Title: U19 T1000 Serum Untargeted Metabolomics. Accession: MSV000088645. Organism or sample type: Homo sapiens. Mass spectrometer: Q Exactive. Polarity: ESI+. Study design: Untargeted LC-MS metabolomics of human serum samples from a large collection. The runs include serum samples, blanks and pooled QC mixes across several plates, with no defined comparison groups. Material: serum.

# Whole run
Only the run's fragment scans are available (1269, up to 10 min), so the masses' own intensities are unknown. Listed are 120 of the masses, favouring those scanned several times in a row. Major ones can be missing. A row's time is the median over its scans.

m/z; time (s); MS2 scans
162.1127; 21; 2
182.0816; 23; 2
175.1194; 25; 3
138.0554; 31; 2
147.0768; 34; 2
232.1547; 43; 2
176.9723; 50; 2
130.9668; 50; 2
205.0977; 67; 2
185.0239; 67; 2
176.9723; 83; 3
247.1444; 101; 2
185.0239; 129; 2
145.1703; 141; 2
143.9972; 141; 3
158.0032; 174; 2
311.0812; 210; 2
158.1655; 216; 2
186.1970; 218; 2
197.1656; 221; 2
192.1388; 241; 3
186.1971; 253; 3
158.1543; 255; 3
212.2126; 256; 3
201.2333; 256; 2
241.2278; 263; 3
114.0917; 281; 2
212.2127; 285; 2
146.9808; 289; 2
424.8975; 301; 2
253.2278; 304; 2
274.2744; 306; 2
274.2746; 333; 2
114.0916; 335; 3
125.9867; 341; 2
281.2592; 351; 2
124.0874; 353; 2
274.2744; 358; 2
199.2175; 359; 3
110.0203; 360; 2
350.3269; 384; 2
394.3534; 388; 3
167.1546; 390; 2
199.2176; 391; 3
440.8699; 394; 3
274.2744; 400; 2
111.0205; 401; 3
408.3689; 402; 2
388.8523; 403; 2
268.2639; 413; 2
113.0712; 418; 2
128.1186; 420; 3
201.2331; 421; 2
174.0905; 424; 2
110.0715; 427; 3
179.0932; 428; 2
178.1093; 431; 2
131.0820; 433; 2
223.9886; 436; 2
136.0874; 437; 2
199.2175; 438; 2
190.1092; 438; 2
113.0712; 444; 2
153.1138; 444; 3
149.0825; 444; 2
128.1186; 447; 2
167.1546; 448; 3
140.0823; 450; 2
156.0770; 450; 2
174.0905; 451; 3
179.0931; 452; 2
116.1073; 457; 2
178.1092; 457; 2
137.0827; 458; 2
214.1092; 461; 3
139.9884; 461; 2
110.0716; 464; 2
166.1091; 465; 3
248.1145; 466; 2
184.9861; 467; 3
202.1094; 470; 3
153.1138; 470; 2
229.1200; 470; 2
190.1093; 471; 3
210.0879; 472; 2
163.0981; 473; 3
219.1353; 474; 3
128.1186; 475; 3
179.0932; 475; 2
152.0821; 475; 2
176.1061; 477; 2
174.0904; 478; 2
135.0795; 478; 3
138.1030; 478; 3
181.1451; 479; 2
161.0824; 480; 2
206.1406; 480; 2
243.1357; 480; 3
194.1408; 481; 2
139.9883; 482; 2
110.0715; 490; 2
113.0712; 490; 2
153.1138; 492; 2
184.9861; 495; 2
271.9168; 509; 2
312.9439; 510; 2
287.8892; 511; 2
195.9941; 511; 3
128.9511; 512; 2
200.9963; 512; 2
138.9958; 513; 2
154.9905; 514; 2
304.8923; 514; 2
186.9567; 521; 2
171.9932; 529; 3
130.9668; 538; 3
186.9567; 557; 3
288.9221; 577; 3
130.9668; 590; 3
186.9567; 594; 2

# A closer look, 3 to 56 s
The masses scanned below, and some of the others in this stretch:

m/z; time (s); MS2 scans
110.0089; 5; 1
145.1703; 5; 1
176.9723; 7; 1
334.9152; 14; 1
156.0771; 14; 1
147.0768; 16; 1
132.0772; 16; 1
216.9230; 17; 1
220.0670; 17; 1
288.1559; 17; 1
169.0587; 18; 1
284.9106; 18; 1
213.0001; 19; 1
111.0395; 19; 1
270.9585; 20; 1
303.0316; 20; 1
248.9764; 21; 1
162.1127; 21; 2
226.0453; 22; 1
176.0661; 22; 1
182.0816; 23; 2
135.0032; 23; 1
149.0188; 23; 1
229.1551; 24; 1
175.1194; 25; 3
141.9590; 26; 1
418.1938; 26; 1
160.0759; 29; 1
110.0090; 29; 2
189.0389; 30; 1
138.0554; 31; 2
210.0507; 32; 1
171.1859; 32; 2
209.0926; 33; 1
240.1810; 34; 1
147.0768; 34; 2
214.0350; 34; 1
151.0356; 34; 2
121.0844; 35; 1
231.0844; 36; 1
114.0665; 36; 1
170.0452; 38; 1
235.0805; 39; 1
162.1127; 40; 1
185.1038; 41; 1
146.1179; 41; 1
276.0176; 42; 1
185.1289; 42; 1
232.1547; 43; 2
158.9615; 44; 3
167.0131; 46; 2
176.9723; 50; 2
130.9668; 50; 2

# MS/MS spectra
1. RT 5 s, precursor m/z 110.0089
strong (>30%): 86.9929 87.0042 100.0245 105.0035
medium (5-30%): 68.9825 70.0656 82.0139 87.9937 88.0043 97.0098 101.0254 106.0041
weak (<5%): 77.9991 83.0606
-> Likely magnesium adduct ion: MgC3H4NO2+.

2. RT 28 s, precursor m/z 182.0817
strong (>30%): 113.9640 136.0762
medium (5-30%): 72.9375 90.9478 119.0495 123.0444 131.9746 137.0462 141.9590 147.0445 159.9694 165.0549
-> Composition C9H12NO3+; not identified further. Some main peaks are unassigned, so the spectrum may be mixed.

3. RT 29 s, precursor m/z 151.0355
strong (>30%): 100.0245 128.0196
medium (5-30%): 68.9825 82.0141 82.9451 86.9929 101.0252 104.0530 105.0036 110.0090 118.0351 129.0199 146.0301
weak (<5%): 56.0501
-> Likely magnesium adduct ion: MgC5H7N2O2+.

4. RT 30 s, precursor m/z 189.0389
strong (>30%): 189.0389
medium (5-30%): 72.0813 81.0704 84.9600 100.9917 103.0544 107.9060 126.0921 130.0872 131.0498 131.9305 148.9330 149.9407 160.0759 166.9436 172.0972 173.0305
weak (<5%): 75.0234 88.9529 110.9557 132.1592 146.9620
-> Tentative composition C6H6N4NaO2+. This ion alone may not settle the call.

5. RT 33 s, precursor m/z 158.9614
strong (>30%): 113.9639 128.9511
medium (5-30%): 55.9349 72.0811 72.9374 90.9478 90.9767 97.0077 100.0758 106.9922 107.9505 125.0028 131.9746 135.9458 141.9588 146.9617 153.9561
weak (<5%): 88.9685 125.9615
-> Reads as salt cluster ion.

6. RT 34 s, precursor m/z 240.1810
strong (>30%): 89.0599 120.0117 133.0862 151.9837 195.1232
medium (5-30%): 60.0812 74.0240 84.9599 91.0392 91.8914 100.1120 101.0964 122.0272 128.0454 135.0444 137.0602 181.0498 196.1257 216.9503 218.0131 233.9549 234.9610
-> Tentative composition C10H26NO5+.

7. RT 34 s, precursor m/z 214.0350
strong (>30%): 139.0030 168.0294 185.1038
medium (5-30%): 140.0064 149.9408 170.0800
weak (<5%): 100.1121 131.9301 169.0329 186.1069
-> Tentatively 5-((carboxymethyl)-carbamoyl)furan-2-carboxylic acid, O=C(O)CNC(=O)c1ccc(C(=O)O)o1 (C8H7NO6, [M+H]+).
Assigned peaks:
168.0294 C7H6NO4+
Possible structures for C8H7NO6 [M+H]+ (probability):
5-((carboxymethyl)-carbamoyl)furan-2-carboxylic acid, O=C(O)CNC(=O)c1ccc(C(=O)O)o1: 0.66
something else: 0.34

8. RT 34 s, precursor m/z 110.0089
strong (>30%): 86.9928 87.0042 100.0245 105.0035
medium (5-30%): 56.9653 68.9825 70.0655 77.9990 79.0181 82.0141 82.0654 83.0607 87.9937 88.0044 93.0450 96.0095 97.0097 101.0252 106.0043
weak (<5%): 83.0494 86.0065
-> Likely magnesium adduct ion: MgC3H4NO2+.

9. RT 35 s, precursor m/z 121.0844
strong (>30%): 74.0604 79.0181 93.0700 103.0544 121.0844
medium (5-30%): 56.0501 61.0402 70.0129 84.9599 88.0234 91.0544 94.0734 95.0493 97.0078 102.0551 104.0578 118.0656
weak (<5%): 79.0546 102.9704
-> Tentative composition C8H10N+. What was isolated is the M+1 isotope of that ion.

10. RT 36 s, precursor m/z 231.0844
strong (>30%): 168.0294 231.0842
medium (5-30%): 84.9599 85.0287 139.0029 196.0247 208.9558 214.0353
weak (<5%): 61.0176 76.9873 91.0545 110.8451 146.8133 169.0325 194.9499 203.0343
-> Tentative composition C8H16NaO6+. This scan alone may not settle the call.

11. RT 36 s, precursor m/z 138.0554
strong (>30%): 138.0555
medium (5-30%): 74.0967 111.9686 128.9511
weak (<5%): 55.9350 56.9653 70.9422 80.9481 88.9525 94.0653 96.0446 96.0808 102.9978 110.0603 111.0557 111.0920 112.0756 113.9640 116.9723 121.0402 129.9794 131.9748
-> Tentative composition C7H8NO2+. This scan alone may not settle the call.

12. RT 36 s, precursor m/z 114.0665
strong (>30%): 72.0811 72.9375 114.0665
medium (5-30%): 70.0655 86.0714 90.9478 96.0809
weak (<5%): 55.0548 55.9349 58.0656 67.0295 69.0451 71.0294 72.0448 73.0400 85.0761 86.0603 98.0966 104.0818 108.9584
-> Tentative composition C4H8N3O+.

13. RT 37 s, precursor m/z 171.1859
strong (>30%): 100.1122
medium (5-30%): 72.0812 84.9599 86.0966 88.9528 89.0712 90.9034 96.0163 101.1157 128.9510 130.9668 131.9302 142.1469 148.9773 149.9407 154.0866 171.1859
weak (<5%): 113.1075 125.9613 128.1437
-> C10H23N2+; most likely C10H22N2 as [M+H]+. No structure assigned.
Assigned peaks:
171.1859 C10H23N2+ precursor
128.1437 C8H18N+
113.1075 C6H13N2+
100.1122 C6H14N+
86.0966 C5H12N+
72.0812 C4H10N+
Possible structures for C10H22N2 [M+H]+ (probability):
N,N,N',N'-tetraethylethene-1,2-diamine, CCN(C=CN(CC)CC)CC: 0.16
something else: 0.84

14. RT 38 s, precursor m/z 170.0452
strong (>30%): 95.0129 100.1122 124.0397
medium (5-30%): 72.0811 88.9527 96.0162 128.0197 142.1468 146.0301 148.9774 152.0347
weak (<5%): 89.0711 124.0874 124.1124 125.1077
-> Tentatively N-(2-furoyl)glycine, O=C(O)CNC(=O)c1ccco1 (C7H7NO4, [M+H]+).
Assigned peaks:
152.0347 C7H6NO3+
124.0397 C6H6NO2+
95.0129 C5H3O2+
Possible structures for C7H7NO4 [M+H]+ (probability):
N-(2-furoyl)glycine, O=C(O)CNC(=O)c1ccco1: 0.65
something else: 0.35

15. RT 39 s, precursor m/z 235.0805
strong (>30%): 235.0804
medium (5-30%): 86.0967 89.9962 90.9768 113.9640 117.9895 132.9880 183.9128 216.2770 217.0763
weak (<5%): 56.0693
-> Composition C8H12N4NaO3+; not identified further. This ion alone may not settle the call.

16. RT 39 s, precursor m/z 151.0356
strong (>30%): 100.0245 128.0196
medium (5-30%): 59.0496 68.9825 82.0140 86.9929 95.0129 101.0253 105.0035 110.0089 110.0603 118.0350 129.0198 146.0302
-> Likely magnesium adduct ion: MgC5H7N2O2+.

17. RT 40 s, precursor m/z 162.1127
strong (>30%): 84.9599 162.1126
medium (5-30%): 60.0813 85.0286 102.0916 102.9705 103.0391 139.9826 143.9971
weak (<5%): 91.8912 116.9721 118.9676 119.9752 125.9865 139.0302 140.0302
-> Composition C7H16NO3+; not identified further.

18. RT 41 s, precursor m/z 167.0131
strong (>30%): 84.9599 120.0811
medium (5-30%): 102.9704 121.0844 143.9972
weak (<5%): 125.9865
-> Likely calcium adduct ion: CaC5H7N2O2+.

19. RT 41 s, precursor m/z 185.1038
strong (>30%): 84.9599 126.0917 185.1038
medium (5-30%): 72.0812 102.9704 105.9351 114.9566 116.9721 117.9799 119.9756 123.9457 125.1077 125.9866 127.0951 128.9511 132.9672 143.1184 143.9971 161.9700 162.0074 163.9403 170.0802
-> Tentative composition C7H13N4O2+. May be an in-source fragment. Some main peaks are unassigned, so the spectrum may be mixed.

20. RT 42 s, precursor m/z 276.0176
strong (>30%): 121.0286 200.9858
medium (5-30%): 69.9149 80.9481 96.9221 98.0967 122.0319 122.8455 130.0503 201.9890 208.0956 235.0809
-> Precursor loses C2H5NO2 to 200.9858. Ranked ion formulas (unconfirmed): C9H10NO7S+, score 0.72. Top candidate: [M+H]+ of C9H9NO7S. Under C9H10NO7S+: fragment formulas: 200.9858 C7H5O5S+, 130.0503 C5H8NO3+, 121.0286 C7H5O2+. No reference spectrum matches.

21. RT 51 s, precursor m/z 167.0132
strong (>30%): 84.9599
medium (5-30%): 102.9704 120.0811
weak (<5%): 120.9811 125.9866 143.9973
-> Reads as inorganic or metal-containing ion.

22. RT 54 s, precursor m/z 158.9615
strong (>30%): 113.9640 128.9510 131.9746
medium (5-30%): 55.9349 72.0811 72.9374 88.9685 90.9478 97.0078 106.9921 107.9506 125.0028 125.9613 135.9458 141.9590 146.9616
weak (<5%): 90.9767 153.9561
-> Reads as salt cluster ion.

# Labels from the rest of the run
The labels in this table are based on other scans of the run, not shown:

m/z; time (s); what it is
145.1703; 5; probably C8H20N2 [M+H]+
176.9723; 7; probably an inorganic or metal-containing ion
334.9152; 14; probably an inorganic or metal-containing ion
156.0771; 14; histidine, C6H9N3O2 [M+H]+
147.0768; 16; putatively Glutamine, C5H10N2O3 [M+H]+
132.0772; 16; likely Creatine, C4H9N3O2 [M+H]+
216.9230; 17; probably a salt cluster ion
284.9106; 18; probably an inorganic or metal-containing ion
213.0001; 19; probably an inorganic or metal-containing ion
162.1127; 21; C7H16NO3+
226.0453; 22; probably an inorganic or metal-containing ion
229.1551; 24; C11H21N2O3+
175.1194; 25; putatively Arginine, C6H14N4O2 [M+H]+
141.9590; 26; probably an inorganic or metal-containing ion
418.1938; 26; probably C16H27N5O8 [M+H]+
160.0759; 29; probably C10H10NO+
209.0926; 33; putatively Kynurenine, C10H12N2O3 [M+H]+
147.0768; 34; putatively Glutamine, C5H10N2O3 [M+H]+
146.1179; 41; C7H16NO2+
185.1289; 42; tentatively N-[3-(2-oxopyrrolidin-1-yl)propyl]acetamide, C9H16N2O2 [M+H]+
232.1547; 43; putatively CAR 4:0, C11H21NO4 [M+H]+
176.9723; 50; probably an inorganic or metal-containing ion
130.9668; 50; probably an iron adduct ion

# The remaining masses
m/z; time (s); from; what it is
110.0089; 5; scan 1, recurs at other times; probably a magnesium adduct ion (perhaps background, or a peak's tail)
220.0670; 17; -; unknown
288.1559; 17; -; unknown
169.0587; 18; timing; probably [M+Na]+ of the molecule that gives 147.0768 (putatively Glutamine)
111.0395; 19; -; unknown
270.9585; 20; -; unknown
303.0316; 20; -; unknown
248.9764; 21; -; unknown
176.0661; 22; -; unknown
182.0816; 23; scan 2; probably C9H12NO3+ (the spectrum may be mixed)
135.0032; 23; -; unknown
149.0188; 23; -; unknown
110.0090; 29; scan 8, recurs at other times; probably a magnesium adduct ion (perhaps background, or a peak's tail)
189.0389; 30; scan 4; tentatively C6H6N4NaO2+
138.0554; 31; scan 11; tentatively C7H8NO2+
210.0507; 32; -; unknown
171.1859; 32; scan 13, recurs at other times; probably C10H22N2 [M+H]+ (perhaps background, or a peak's tail)
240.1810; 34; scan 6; tentatively C10H26NO5+
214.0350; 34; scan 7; tentatively 5-((carboxymethyl)-carbamoyl)furan-2-carboxylic acid, C8H7NO6 [M+H]+
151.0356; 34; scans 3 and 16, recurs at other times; probably a magnesium adduct ion (perhaps background, or a peak's tail)
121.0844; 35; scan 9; perhaps an isotope peak of C8H10N+
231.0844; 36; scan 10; tentatively C8H16NaO6+
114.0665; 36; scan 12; tentatively C4H8N3O+
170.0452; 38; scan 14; tentatively N-(2-furoyl)glycine, C7H7NO4 [M+H]+
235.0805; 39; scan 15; probably C8H12N4NaO3+
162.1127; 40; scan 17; probably C7H16NO3+
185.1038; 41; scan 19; tentatively C7H13N4O2+ (the spectrum may be mixed)
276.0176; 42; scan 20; unknown
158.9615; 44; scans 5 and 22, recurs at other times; probably a salt cluster ion (perhaps background, or a peak's tail)
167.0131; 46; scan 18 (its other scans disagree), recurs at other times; probably a calcium adduct ion (perhaps background, or a peak's tail)

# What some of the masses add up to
- At 16 s, 2 masses probably come from one molecule, putatively Glutamine (C5H10N2O3): 147.0768 [M+H]+ and 169.0587 [M+Na]+.